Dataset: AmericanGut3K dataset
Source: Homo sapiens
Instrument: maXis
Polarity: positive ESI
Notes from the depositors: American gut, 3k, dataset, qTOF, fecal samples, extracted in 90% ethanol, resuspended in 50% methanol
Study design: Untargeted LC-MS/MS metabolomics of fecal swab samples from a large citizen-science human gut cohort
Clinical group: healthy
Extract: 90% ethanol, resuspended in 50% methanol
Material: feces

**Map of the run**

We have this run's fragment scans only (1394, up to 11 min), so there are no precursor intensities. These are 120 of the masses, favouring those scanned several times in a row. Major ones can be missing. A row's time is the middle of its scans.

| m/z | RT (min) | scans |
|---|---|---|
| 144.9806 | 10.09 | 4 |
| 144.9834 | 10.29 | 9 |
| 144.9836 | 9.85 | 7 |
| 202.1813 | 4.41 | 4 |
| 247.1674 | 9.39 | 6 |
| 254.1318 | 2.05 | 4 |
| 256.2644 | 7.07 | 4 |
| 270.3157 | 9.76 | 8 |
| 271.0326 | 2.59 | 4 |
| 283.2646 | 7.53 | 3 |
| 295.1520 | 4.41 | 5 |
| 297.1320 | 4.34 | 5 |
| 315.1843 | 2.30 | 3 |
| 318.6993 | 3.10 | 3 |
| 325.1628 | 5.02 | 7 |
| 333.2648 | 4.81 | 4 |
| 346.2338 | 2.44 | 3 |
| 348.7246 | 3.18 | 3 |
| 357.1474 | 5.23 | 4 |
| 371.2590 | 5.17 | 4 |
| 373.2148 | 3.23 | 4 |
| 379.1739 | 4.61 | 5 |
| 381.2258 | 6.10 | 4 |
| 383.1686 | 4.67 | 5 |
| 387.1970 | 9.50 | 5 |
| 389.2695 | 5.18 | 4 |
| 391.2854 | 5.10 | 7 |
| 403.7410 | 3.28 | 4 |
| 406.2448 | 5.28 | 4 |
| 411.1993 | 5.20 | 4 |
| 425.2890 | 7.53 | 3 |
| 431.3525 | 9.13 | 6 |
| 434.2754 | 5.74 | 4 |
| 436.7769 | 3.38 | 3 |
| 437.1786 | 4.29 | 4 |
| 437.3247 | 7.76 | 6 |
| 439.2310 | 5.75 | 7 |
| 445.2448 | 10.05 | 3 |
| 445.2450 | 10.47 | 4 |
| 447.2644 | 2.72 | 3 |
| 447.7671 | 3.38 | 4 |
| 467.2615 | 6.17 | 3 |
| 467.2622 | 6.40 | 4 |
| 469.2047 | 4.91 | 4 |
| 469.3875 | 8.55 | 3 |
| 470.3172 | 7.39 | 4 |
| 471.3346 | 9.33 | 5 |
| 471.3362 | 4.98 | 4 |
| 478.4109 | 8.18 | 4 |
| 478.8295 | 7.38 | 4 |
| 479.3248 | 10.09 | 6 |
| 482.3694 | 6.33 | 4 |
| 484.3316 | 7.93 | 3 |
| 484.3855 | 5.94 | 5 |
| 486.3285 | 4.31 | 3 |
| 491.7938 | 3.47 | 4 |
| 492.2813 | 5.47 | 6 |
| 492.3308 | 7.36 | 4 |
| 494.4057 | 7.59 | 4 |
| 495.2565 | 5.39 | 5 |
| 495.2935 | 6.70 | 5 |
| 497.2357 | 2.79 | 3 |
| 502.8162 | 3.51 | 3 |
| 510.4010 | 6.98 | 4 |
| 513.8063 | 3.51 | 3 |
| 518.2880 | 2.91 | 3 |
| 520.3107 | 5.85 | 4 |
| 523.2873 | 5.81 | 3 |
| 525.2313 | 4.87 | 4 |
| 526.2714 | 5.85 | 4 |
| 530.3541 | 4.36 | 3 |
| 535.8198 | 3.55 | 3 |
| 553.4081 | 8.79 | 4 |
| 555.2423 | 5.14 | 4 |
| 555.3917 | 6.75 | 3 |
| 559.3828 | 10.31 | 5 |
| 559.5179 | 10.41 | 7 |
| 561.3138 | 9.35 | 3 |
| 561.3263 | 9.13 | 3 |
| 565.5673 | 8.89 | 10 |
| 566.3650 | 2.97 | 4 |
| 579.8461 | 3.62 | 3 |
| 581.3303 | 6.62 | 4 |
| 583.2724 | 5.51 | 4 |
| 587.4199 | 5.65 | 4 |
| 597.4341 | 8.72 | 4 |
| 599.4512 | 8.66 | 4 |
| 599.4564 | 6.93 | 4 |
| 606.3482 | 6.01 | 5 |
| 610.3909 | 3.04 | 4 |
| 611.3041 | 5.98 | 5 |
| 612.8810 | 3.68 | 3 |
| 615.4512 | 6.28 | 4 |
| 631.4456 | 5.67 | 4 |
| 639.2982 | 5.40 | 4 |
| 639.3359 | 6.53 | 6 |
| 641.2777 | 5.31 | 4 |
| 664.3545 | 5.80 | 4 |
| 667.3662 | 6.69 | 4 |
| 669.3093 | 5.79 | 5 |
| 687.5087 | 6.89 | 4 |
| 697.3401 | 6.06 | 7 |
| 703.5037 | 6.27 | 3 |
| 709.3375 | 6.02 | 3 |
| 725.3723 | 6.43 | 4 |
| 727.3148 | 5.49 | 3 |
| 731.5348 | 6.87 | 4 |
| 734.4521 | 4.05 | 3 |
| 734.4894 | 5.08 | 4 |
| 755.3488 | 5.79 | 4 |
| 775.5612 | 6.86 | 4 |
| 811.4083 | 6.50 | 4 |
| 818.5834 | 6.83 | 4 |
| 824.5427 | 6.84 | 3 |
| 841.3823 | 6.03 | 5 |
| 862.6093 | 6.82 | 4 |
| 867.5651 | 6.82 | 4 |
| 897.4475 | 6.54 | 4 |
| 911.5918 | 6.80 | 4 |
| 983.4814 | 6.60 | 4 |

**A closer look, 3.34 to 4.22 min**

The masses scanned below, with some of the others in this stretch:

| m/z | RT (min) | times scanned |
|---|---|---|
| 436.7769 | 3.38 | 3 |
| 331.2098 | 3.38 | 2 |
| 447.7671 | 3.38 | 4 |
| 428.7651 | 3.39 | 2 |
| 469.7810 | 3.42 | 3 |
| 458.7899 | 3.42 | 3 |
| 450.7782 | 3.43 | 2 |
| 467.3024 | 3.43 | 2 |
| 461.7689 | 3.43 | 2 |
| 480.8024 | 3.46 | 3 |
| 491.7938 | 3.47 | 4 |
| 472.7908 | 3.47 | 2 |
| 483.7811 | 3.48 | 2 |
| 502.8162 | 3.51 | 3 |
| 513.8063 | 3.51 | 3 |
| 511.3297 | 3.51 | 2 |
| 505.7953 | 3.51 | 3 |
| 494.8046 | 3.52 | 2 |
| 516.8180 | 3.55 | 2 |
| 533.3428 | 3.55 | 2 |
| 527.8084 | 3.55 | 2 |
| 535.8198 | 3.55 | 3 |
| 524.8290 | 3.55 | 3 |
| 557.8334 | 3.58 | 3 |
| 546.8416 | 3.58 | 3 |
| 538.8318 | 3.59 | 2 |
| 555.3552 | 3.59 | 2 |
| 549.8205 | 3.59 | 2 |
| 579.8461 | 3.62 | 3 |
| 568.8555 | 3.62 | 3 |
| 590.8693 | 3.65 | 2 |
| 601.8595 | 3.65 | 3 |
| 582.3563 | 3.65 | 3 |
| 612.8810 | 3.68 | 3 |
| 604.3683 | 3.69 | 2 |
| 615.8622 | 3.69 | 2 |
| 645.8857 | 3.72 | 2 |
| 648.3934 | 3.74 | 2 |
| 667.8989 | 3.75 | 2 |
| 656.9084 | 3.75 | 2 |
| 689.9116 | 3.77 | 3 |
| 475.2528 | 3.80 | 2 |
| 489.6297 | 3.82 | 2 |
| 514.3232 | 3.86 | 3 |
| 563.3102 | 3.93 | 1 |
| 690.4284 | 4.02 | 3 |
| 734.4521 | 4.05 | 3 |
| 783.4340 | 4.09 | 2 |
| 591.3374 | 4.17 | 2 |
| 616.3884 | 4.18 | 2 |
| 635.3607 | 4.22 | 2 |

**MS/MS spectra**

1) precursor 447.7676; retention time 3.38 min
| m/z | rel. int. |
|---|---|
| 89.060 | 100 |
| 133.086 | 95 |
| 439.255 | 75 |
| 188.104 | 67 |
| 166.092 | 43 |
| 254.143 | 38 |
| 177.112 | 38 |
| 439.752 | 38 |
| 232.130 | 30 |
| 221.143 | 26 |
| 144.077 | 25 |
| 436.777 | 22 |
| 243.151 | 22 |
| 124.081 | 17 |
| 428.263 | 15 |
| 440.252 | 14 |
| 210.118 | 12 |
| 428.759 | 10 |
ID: Low-mass fragments fit 89.060 C4H9O2+.

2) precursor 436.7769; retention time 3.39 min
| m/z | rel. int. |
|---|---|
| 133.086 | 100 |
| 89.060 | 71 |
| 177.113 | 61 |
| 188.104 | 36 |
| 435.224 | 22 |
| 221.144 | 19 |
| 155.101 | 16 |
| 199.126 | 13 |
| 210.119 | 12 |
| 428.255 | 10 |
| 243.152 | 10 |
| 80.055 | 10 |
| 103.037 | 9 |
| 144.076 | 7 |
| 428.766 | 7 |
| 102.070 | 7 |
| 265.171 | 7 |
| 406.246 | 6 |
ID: Low-mass fragments fit 144.076 C5H10N3O2+, 89.060 C4H9O2+.

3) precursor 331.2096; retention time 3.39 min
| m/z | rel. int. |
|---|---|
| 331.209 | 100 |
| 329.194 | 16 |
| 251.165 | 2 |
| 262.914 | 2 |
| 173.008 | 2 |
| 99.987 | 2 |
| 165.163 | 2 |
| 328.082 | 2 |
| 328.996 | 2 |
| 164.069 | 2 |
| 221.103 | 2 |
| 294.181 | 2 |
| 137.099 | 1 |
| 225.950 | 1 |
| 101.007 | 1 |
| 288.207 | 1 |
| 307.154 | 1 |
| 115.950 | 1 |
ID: Ranked ion formulas (unconfirmed): C17H31O6+ 0.08. Low-mass fragments fit 165.163 C12H21+.

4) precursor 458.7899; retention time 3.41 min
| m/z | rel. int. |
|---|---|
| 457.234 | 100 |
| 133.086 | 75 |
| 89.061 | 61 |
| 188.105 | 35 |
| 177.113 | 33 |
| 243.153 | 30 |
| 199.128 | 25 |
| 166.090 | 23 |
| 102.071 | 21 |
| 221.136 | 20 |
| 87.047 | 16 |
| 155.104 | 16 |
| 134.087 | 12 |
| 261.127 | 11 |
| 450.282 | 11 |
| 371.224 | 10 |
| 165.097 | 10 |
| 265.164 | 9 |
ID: Low-mass fragments fit 89.061 C4H9O2+.

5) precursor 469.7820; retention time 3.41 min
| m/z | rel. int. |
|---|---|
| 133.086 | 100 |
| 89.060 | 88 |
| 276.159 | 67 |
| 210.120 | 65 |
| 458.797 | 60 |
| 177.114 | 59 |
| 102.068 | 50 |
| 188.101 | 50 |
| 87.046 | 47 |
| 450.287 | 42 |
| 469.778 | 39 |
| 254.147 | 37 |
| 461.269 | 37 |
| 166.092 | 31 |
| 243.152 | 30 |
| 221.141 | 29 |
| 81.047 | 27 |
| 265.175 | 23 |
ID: Low-mass fragments fit 89.060 C4H9O2+.

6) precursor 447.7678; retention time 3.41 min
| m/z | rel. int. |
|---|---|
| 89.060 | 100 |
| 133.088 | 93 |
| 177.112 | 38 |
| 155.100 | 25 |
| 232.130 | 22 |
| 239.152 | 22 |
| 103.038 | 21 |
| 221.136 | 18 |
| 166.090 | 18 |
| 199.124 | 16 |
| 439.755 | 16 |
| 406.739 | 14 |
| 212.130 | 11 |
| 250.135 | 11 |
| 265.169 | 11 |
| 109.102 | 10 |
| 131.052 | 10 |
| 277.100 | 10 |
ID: Low-mass fragments fit 109.102 C8H13+, 103.038 C4H7O3+, 89.060 C4H9O2+.

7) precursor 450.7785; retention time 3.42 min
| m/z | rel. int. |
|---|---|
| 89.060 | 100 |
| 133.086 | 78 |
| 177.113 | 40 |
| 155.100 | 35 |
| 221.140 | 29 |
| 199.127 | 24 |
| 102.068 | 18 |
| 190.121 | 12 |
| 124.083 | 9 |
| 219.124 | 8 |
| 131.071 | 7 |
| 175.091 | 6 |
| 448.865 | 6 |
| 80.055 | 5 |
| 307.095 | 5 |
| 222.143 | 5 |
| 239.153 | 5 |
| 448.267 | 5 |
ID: Low-mass fragments fit 131.071 C6H11O3+, 89.060 C4H9O2+.

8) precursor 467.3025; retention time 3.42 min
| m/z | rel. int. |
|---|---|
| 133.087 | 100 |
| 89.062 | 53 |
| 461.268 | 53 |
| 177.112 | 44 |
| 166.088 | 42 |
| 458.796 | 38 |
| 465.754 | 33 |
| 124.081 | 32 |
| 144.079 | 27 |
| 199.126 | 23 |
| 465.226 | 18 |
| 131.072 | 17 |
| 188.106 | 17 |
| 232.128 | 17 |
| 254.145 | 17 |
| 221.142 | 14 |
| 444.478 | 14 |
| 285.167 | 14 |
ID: Best ion formula, uncertain: C26H43O7+. This scan alone may not settle the call. Some main peaks are unassigned, so the spectrum may be mixed.

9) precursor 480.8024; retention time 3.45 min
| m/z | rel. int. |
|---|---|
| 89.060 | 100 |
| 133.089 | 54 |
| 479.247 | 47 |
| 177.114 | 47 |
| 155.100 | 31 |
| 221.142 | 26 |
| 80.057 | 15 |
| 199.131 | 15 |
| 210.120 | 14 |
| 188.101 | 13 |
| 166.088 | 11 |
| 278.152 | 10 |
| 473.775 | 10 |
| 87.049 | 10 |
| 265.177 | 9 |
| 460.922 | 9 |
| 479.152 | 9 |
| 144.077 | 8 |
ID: Low-mass fragments fit 89.060 C4H9O2+.

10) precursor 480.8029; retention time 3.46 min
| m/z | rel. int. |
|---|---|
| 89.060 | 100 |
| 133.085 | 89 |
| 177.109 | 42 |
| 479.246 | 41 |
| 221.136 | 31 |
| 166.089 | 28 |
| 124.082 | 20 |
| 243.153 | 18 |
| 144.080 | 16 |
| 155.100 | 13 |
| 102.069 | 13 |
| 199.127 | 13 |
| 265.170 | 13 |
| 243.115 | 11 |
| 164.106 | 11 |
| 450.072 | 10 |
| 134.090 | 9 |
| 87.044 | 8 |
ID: Low-mass fragments fit 144.080 C10H10N+, 89.060 C4H9O2+, 87.044 C4H7O2+.

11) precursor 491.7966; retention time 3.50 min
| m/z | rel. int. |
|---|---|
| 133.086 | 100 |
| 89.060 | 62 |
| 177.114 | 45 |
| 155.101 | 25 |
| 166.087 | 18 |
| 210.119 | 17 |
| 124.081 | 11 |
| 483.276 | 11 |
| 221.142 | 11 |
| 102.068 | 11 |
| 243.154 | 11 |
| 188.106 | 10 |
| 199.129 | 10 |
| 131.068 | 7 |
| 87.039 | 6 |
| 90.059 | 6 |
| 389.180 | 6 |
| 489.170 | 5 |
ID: Low-mass fragments fit 89.060 C4H9O2+.

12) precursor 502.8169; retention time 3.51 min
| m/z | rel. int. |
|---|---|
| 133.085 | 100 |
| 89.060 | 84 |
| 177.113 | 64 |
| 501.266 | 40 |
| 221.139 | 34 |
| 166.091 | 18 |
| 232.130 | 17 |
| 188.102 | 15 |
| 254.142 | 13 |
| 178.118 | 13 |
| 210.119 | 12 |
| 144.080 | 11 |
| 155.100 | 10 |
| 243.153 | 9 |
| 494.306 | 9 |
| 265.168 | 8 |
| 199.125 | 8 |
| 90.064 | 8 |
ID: Low-mass fragments fit 144.080 C10H10N+, 89.060 C4H9O2+.

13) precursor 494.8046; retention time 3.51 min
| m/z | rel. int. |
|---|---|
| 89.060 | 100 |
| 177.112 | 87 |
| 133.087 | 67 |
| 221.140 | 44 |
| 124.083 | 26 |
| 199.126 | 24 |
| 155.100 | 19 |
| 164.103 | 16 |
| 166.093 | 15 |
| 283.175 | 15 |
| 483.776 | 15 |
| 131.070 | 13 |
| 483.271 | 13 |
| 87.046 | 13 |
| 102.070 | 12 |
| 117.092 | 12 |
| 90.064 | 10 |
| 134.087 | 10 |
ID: Low-mass fragments fit 89.060 C4H9O2+.

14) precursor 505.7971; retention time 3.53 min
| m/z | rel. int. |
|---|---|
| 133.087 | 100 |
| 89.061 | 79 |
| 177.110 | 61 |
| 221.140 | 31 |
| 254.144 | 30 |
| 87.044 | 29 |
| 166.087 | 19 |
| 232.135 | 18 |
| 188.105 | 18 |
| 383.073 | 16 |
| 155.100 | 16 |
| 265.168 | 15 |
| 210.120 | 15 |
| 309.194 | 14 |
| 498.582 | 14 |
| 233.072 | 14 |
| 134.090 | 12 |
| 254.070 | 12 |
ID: Low-mass fragments fit 166.087 C9H12NO2+, 87.044 C4H7O2+.

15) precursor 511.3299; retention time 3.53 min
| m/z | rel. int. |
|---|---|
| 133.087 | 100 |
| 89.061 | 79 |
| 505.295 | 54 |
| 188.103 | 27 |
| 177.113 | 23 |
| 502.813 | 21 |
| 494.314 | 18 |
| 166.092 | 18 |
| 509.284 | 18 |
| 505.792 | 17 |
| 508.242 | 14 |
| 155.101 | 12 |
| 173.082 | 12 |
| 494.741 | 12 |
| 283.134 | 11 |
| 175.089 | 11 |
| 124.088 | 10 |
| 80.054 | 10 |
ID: Best ion formula, uncertain: C28H47O8+. This scan alone may not settle the call.

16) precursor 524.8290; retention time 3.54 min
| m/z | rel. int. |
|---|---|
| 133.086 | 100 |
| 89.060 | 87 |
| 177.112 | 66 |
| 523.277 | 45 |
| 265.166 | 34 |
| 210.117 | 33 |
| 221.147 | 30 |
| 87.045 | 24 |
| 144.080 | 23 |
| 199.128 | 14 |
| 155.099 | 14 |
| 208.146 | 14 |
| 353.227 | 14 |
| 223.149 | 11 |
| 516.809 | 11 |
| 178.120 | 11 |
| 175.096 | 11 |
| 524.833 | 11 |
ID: Low-mass fragments fit 144.080 C10H10N+, 89.060 C4H9O2+.

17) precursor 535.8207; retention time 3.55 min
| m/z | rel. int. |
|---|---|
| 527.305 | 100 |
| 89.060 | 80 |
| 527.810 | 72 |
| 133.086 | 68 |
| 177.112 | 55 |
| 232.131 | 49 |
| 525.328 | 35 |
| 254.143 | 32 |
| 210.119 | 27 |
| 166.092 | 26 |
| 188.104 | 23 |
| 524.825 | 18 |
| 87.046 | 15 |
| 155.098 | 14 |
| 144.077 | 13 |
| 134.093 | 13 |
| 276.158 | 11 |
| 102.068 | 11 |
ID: Low-mass fragments fit 89.060 C4H9O2+.

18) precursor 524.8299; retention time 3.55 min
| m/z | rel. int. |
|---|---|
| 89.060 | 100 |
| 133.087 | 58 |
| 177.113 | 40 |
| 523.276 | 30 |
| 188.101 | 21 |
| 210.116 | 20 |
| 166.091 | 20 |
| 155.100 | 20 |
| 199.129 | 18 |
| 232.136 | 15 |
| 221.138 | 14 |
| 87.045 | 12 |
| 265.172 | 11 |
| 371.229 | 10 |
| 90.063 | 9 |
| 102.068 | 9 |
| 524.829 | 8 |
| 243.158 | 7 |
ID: Low-mass fragments fit 89.060 C4H9O2+, 87.045 C4H7O2+.

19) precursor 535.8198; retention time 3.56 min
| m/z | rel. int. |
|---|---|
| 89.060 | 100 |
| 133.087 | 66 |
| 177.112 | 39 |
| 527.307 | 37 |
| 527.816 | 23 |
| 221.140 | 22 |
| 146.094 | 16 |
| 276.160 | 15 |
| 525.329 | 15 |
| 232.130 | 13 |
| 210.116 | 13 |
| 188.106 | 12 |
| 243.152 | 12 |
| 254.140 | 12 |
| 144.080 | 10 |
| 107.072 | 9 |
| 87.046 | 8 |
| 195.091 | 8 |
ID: Low-mass fragments fit 144.080 C10H10N+, 89.060 C4H9O2+.

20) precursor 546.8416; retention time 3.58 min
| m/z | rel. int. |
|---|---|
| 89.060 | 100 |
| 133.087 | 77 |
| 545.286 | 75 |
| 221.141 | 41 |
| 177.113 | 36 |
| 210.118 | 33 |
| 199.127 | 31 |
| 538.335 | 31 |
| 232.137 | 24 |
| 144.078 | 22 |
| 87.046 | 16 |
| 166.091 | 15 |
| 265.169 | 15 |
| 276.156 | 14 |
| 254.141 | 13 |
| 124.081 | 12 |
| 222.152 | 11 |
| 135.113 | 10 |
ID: Low-mass fragments fit 89.060 C4H9O2+.

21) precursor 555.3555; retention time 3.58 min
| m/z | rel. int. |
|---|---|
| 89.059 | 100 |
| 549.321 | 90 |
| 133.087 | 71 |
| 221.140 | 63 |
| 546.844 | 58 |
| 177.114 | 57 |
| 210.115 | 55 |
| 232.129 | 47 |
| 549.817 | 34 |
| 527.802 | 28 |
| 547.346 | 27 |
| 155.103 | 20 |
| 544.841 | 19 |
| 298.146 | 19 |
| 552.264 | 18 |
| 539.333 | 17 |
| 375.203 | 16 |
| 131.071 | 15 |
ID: Best ion formula, uncertain: C30H51O9+. This scan alone may not settle the call. Some main peaks are unassigned, so the spectrum may be mixed.

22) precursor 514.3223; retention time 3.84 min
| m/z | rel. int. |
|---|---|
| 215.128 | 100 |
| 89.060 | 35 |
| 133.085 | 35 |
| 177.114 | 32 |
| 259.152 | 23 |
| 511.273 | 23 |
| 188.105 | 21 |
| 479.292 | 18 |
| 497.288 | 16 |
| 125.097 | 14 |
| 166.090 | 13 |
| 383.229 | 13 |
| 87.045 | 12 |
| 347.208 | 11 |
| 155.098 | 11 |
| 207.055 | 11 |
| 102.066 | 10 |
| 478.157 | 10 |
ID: Composition C23H48NO11+; not identified further. This scan alone may not settle the call. (p = 0.93).
Annotated peaks: m/z 383.229 C20H33NO6+• | m/z 259.152 C13H23O5+ | m/z 215.128 C11H19O4+ | m/z 177.114 C11H15NO+• | m/z 125.097 C8H13O+ | m/z 89.060 C4H9O2+

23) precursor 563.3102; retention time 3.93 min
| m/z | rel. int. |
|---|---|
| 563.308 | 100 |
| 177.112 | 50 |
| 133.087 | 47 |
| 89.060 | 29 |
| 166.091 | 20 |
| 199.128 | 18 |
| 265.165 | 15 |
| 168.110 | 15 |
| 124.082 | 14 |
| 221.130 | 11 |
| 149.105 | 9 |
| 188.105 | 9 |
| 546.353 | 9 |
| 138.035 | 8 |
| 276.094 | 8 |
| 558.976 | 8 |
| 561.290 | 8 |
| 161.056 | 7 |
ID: Best ion formula, uncertain: C27H47O12+. This scan alone may not settle the call.

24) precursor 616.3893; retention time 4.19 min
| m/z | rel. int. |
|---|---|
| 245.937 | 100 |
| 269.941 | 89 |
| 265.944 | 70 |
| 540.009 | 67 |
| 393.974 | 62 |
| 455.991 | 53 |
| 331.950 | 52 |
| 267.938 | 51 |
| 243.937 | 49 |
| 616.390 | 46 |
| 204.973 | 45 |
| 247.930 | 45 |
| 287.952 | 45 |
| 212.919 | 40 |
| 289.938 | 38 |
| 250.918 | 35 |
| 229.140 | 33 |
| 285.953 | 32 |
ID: Best ion formula, uncertain: C28H58NO13+. This scan alone may not settle the call. Some main peaks are unassigned, so the spectrum may be mixed.

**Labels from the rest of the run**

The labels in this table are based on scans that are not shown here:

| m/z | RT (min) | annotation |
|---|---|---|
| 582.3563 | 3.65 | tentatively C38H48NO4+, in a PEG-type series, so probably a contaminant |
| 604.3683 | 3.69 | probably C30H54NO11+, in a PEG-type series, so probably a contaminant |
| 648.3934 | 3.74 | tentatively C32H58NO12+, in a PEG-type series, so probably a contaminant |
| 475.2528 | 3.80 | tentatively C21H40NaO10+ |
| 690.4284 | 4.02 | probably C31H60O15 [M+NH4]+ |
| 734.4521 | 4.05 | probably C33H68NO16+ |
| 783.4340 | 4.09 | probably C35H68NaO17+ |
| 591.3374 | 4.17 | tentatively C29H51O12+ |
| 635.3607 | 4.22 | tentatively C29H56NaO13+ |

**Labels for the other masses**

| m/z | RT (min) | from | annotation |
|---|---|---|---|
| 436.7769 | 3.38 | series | probably a PEG-type polymer or detergent, one of a series with steps of C2H4O |
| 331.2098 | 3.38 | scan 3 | unknown |
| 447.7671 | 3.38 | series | probably a PEG-type polymer or detergent, one of a series with steps of C2H4O |
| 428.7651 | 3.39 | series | probably a PEG-type polymer or detergent, one of a series with steps of C2H4O |
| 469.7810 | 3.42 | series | probably a PEG-type polymer or detergent, one of a series with steps of C2H4O |
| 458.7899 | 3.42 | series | probably a PEG-type polymer or detergent, one of a series with steps of C2H4O |
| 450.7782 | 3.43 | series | probably a PEG-type polymer or detergent, one of a series with steps of C2H4O |
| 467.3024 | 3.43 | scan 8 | tentatively C26H43O7+ (the spectrum may be mixed), in a PEG-type series, so probably a contaminant |
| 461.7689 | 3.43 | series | probably a PEG-type polymer or detergent, one of a series with steps of C2H4O |
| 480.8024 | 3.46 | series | probably a PEG-type polymer or detergent, one of a series with steps of C2H4O |
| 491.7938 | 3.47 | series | probably a PEG-type polymer or detergent, one of a series with steps of C2H4O |
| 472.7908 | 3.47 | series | probably a PEG-type polymer or detergent, one of a series with steps of C2H4O |
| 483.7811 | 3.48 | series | probably a PEG-type polymer or detergent, one of a series with steps of C2H4O |
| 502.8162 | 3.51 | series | probably a PEG-type polymer or detergent, one of a series with steps of C2H4O |
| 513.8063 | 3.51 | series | probably a PEG-type polymer or detergent, one of a series with steps of C2H4O |
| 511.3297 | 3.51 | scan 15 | tentatively C28H47O8+, in a PEG-type series, so probably a contaminant |
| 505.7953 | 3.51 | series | probably a PEG-type polymer or detergent, one of a series with steps of C2H4O |
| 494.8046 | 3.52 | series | probably a PEG-type polymer or detergent, one of a series with steps of C2H4O |
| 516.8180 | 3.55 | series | probably a PEG-type polymer or detergent, one of a series with steps of C2H4O |
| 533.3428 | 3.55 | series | probably a PEG-type polymer or detergent, one of a series with steps of C2H4O |
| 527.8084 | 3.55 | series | probably a PEG-type polymer or detergent, one of a series with steps of C2H4O |
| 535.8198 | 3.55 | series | probably a PEG-type polymer or detergent, one of a series with steps of C2H4O |
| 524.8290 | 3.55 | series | probably a PEG-type polymer or detergent, one of a series with steps of C2H4O |
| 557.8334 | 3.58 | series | probably a PEG-type polymer or detergent, one of a series with steps of C2H4O |
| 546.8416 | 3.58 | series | probably a PEG-type polymer or detergent, one of a series with steps of C2H4O |
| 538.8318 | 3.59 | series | probably a PEG-type polymer or detergent, one of a series with steps of C2H4O |
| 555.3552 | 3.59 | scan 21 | tentatively C30H51O9+ (the spectrum may be mixed), in a PEG-type series, so probably a contaminant |
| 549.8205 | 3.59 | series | probably a PEG-type polymer or detergent, one of a series with steps of C2H4O |
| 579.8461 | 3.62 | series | probably a PEG-type polymer or detergent, one of a series with steps of C2H4O |
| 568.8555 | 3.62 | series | probably a PEG-type polymer or detergent, one of a series with steps of C2H4O |
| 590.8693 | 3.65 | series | probably a PEG-type polymer or detergent, one of a series with steps of C2H4O |
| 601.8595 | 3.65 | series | probably a PEG-type polymer or detergent, one of a series with steps of C2H4O |
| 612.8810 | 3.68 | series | probably a PEG-type polymer or detergent, one of a series with steps of C2H4O |
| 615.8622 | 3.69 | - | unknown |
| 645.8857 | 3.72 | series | probably a PEG-type polymer or detergent, one of a series with steps of C2H4O |
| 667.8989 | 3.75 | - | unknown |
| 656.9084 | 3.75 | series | probably a PEG-type polymer or detergent, one of a series with steps of C2H4O |
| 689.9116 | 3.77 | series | probably a PEG-type polymer or detergent, one of a series with steps of C2H4O |
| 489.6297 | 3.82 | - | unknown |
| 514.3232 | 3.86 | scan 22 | probably C23H48NO11+ |
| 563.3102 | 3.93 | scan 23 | tentatively C27H47O12+ |
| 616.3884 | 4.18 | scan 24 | tentatively C28H58NO13+ (the spectrum may be mixed) |